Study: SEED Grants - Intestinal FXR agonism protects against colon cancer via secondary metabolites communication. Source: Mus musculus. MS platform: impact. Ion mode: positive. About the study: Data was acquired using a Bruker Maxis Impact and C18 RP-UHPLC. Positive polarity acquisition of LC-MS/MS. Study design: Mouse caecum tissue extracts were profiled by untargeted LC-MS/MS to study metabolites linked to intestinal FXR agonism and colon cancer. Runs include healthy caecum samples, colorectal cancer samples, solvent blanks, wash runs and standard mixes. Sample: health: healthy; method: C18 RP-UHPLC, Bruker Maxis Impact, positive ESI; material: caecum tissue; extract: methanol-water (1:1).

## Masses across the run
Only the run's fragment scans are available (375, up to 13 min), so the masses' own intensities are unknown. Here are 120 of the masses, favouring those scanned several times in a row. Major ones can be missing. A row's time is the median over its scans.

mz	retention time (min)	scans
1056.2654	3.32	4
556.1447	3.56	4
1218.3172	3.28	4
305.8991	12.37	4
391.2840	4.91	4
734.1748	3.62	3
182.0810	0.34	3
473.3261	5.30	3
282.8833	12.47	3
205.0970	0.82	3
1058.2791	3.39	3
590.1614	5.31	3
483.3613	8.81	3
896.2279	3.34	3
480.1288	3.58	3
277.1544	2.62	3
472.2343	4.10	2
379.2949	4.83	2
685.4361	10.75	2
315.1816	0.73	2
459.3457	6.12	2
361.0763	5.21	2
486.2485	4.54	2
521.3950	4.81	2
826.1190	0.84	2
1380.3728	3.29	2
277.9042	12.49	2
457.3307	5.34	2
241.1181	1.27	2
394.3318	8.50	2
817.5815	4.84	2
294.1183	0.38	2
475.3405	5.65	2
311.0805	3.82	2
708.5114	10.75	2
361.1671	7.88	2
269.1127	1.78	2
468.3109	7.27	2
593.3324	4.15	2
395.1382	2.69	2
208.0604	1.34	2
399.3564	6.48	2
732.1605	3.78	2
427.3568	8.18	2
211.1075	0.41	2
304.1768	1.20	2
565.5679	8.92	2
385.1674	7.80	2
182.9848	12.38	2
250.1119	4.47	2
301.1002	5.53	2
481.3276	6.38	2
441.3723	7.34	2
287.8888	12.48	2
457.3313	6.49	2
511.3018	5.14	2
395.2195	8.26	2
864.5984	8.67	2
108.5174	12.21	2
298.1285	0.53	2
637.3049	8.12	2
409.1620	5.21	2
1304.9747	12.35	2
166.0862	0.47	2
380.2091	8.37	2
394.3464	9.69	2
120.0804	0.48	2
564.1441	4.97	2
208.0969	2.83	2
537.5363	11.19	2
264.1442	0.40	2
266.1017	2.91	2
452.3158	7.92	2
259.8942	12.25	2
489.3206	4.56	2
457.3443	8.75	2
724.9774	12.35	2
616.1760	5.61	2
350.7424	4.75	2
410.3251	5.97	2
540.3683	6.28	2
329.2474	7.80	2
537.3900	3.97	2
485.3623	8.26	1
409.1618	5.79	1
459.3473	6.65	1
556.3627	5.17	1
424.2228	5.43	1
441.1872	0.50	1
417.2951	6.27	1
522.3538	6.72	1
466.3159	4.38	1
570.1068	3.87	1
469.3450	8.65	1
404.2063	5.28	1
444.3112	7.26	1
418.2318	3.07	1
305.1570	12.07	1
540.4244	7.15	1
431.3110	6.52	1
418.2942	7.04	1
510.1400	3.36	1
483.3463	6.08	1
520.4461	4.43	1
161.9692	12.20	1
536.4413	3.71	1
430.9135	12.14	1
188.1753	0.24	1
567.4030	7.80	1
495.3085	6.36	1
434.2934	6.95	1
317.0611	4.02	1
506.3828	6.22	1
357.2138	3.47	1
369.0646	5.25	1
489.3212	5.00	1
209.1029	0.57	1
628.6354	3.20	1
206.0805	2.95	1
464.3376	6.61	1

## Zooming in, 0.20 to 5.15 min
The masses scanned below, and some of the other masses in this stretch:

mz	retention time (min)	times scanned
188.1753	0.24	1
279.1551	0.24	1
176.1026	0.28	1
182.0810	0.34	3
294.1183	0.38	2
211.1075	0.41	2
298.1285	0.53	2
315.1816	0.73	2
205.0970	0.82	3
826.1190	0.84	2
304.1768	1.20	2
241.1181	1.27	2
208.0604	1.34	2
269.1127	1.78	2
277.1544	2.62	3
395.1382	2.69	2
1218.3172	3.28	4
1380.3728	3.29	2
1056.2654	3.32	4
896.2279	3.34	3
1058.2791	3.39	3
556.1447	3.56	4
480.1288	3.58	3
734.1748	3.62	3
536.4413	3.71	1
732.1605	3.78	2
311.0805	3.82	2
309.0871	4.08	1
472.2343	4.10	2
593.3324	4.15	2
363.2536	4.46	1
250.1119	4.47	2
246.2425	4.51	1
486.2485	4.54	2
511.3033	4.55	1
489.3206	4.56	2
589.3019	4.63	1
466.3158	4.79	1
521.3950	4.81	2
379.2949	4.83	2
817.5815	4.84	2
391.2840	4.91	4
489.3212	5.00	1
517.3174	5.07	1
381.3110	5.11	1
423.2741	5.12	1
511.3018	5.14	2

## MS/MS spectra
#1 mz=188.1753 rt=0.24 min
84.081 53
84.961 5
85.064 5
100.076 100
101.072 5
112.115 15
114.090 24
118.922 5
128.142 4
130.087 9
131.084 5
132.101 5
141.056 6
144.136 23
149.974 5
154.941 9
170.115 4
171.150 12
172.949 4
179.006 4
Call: The ion is C9H22N3O+. A better scan would help confirm this.

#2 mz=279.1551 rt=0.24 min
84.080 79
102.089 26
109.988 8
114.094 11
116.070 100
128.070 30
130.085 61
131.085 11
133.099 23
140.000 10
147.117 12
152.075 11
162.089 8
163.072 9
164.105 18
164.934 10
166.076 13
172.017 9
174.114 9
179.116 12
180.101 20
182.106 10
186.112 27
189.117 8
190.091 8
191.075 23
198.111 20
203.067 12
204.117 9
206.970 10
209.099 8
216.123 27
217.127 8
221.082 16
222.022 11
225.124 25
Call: C11H23N2O6+; most likely C11H22N2O6 as [M+H]+. No structure assigned. Confidence 0.88. Likely class: Carboxylic acids and derivatives.
Candidates for C11H22N2O6 [M+H]+, with the chance of each: NC(CCCCNCC(=O)C(O)C(O)CO)C(=O)O (0.32); NC(CCCCNCC1(O)OCC(O)C1O)C(=O)O (0.26); other (0.42)
Peak assignments: 84.080: C5H10N+; 109.988: C4NO3+; 116.070: C5H10NO2+; 128.070: C6H10NO2+; 163.072: C5H11N2O4+; 180.101: C10H14NO2+; 186.112: C9H16NO3+ loss of C2H7NO3; 198.111: C10H16NO3+; 216.123: C10H18NO4+ loss of CH5NO2

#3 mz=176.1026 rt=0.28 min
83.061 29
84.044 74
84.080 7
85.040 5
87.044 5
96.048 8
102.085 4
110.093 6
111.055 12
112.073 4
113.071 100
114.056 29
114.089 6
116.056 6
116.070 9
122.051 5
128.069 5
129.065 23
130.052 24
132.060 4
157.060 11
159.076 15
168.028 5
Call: Tentatively Citrulline, NC(=O)NCCCC(N)C(=O)O or a related isomer (C6H13N3O3, [M+H]+). Confidence 0.59. Likely class: Carboxylic acids and derivatives.
Candidates for C6H13N3O3 [M+H]+, with the chance of each: Citrulline, NC(=O)NCCCC(N)C(=O)O (0.44); other (0.56)
Peak assignments: 83.061: C4H7N2+ loss of C2H7NO3; 84.044: C4H6NO+ loss of C2H8N2O2; 84.080: C5H10N+ loss of CH4N2O3; 85.040: C3H5N2O+ loss of C3H9NO2; 87.044: C4H7O2+ loss of C2H7N3O; 111.055: C5H7N2O+; 113.071: C5H9N2O+ loss of CH5NO2; 116.070: C5H10NO2+ loss of CH4N2O; 159.076: C6H11N2O3+ loss of NH3

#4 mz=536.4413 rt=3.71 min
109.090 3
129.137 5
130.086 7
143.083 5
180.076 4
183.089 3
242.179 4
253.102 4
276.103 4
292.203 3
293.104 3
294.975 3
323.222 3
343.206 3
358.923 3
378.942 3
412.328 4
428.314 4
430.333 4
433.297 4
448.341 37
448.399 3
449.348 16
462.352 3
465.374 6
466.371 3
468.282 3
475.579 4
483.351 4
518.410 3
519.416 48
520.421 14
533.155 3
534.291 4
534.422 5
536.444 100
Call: The ion is C31H58N3O4+. Confidence 0.93.
Peak assignments: 130.086: C6H12NO2+; 180.076: C8H10N3O2+; 323.222: C19H31O4+; 448.341: C27H46NO4+ loss of C4H12N2; 449.348: C27H47NO4+•; 519.416: C31H55N2O4+ loss of NH3; 536.444: C31H58N3O4+ precursor

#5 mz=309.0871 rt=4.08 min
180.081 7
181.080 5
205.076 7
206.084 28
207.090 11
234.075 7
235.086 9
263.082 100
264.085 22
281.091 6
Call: The ion is C17H13N2O4+. Confidence 1.00. Likely class: Harmala alkaloids.
Peak assignments: 180.081: C13H10N+; 205.076: C14H9N2+; 206.084: C14H10N2+•; 235.086: C15H11N2O+ loss of C2H2O3; 263.082: C16H11N2O2+ loss of CH2O2; 281.091: C16H13N2O3+ loss of CO

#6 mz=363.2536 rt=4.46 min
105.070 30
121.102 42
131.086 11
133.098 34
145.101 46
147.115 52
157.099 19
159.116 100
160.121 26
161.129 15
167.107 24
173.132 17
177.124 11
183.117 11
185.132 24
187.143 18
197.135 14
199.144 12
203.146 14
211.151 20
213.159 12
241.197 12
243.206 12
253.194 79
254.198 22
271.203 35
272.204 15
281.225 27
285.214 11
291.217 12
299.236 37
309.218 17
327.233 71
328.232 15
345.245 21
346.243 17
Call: Best ion formula, uncertain: C22H35O4+. Another ion of the same compound would help confirm this.

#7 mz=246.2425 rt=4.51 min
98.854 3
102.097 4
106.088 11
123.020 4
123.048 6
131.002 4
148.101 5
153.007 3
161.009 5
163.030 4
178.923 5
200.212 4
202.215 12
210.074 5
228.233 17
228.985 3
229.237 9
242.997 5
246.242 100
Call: The ion is C14H32NO2+.

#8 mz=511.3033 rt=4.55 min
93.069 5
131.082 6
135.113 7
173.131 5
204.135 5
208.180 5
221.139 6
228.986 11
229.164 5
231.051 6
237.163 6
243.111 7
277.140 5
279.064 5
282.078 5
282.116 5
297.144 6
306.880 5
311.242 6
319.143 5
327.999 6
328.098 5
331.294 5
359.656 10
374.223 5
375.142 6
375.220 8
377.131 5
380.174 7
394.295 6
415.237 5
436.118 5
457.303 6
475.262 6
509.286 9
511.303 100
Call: Best ion formula, uncertain: C29H44NaO6+. Another ion of the same compound would help confirm this.

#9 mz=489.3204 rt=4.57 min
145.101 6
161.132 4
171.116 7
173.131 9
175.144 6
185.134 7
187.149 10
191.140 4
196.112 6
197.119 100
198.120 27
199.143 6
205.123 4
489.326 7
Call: Best ion formula, uncertain: C29H45O6+. A better scan would help confirm this.

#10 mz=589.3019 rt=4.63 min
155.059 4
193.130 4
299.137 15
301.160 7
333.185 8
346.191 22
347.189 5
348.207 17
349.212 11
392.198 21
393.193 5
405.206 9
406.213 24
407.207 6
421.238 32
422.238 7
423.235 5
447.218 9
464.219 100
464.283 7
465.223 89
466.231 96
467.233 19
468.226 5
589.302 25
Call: C33H41N4O6+; most likely C33H40N4O6 as [M+H]+. No structure assigned. Confidence 0.85. Likely class: Tetrapyrroles and derivatives.
Candidates for C33H40N4O6 [M+H]+, with the chance of each: CC=C1C(=CC2=NC(=Cc3[nH]c(CC4NC(=O)C(CC)=C4C)c(C)c3CCC(=O)O)C(CCC(=O)O)=C2C)NC(=O)C1C (in silico) (0.13); other (0.87)
Peak assignments: 299.137: C14H21NO6+•; 333.185: C23H25O2+; 346.191: C22H24N3O+; 348.207: C22H26N3O+; 349.212: C19H29N2O4+; 405.206: C26H29O4+; 406.213: C24H28N3O3+; 407.207: C23H27N4O3+; 421.238: C28H29N4+; 465.223: C26H31N3O5+•; 466.231: C26H32N3O5+; 468.226: C29H30N3O3+; 589.302: C33H41N4O6+ precursor

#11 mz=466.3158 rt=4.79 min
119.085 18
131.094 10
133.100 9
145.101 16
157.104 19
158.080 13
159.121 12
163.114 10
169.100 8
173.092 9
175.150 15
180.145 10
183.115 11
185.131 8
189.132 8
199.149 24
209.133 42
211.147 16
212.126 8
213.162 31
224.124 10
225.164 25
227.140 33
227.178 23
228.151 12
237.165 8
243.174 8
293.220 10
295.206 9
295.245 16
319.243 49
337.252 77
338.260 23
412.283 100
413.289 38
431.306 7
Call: Likely glycocholic acid, CC(CCC(=O)NCC(=O)O)C1CCC2C3C(O)CC4CC(O)CCC4(C)C3CC(O)C12C (C26H43NO6, [M+H]+). Confidence 0.86. Likely class: Steroids and steroid derivatives.
Candidates for C26H43NO6 [M+H]+, with the chance of each: glycocholic acid, CC(CCC(=O)NCC(=O)O)C1CCC2C3C(O)CC4CC(O)CCC4(C)C3CC(O)C12C (0.86); other (0.14)
Peak assignments: 119.085: C9H11+; 145.101: C11H13+; 169.100: C13H13+; 185.131: C14H17+; 209.133: C16H17+; 211.147: C16H19+; 225.164: C17H21+; 228.151: C16H20O+•; 243.174: C17H23O+; 337.252: C24H33O+; 338.260: C24H34O+•; 412.283: C26H38NO3+ loss of 3 H2O; 413.289: C23H41O6+ loss of C3H3N

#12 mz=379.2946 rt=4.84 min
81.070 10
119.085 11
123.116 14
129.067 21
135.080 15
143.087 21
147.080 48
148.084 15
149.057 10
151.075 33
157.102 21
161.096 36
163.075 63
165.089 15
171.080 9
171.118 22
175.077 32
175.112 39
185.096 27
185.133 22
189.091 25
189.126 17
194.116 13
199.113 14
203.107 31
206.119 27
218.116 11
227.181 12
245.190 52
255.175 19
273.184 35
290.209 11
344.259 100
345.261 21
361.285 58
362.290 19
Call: Best ion formula, uncertain: C22H39N2O3+. Confidence 0.54.
Peak assignments: 81.070: C6H9+; 119.085: C9H11+; 123.116: C9H15+; 135.080: C9H11O+; 147.080: C10H11O+; 151.075: C9H11O2+; 161.096: C11H13O+; 163.075: C10H11O2+; 171.080: C12H11O+; 175.112: C12H15O+; 185.096: C13H13O+; 185.133: C14H17+; 189.091: C12H13O2+; 189.126: C13H17O+; 203.107: C13H15O2+; 245.190: C17H25O+; 361.285: C22H37N2O2+ loss of H2O

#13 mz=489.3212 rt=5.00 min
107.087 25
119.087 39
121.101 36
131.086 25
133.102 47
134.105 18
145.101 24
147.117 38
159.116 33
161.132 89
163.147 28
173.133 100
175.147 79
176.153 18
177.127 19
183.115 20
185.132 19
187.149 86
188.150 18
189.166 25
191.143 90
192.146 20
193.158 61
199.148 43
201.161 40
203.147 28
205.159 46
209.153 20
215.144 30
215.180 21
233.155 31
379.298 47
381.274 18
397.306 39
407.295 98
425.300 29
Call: C29H45O6+; most likely C29H44O6 as [M+H]+. No structure assigned. Confidence 0.90.
Candidates for C29H44O6 [M+H]+, with the chance of each: CC1(C)CCC2(C(=O)O)CCC3=C(CCC4C3(C)CCC3C4(C)CC(O)C(O)C3(C)C(=O)O)C2C1 (0.15); other (0.85)
Peak assignments: 121.101: C9H13+; 133.102: C10H13+; 145.101: C11H13+; 147.117: C11H15+; 159.116: C12H15+; 161.132: C12H17+; 163.147: C12H19+; 175.147: C13H19+; 177.127: C12H17O+; 185.132: C14H17+; 187.149: C14H19+; 191.143: C13H19O+; 193.158: C13H21O+; 199.148: C15H19+; 205.159: C14H21O+; 209.153: C13H21O2+; 379.298: C27H39O+; 407.295: C28H39O2+

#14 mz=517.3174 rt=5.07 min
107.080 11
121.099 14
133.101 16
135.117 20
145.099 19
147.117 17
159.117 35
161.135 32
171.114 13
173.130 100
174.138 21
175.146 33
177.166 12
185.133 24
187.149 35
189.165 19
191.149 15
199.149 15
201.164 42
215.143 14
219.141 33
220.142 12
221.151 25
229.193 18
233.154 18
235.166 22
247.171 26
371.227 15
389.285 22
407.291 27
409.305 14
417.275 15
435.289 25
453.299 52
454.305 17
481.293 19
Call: The ion is C30H45O7+. A better scan would help confirm this.

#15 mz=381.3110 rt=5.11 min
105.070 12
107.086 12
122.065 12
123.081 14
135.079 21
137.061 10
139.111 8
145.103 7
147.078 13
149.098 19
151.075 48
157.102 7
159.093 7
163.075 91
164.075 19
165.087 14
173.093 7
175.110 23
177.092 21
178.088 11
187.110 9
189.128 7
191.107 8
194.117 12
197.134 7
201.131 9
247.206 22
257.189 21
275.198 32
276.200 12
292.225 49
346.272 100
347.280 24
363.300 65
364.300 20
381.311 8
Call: Best ion formula, uncertain: C22H41N2O3+. Confidence 0.55.
Peak assignments: 105.070: C8H9+; 107.086: C8H11+; 123.081: C8H11O+; 135.079: C9H11O+; 139.111: C9H15O+; 151.075: C9H11O2+; 157.102: C12H13+; 163.075: C10H11O2+; 177.092: C11H13O2+; 189.128: C13H17O+; 191.107: C12H15O2+; 194.117: C11H16NO2+; 247.206: C17H27O+; 346.272: C22H36NO2+ loss of H2O + NH3; 347.280: C22H37NO2+•; 363.300: C22H39N2O2+ loss of H2O; 381.311: C22H41N2O3+ precursor

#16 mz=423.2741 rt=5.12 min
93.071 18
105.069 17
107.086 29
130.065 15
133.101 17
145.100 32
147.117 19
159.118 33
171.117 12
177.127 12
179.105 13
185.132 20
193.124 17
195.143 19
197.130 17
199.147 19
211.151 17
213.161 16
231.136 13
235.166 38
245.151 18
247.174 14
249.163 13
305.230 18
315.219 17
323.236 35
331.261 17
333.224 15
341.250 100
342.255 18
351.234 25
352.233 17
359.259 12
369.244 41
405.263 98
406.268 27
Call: C24H39O6+; most likely C24H38O6 as [M+H]+. No structure assigned.

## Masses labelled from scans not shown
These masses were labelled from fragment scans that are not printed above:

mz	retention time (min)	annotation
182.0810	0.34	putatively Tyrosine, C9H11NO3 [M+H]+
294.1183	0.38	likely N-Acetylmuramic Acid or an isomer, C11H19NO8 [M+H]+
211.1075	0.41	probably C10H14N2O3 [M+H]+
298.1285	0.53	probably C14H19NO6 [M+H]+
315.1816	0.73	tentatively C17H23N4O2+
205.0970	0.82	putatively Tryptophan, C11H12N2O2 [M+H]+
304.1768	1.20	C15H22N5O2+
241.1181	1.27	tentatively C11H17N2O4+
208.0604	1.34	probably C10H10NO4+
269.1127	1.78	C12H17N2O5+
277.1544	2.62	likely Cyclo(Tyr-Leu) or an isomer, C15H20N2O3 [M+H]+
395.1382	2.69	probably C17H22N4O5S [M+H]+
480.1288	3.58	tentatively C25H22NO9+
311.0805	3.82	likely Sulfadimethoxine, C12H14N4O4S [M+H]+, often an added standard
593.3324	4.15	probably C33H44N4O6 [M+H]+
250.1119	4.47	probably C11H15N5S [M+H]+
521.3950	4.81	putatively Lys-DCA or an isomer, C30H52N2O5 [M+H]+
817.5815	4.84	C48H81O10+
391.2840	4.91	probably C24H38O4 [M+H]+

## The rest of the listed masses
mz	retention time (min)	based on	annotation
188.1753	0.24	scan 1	probably C9H22N3O+
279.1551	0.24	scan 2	probably C11H22N2O6 [M+H]+
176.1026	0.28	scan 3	tentatively Citrulline or an isomer, C6H13N3O3 [M+H]+
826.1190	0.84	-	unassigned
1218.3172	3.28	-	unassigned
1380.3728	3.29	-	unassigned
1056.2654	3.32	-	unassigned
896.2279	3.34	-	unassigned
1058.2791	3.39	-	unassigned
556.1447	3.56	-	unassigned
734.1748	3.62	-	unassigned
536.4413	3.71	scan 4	C31H58N3O4+
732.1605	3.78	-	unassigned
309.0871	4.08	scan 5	C17H13N2O4+
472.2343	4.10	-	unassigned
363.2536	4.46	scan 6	tentatively C22H35O4+
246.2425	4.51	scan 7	probably C14H32NO2+
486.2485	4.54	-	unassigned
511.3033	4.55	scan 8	tentatively C29H44NaO6+
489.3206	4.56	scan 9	tentatively C29H45O6+
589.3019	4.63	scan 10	probably C33H40N4O6 [M+H]+
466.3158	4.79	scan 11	likely glycocholic acid, C26H43NO6 [M+H]+
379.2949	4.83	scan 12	tentatively C22H39N2O3+
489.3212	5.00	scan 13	probably C29H44O6 [M+H]+
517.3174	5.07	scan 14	probably C30H45O7+
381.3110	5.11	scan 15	tentatively C22H41N2O3+
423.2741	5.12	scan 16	probably C24H38O6 [M+H]+
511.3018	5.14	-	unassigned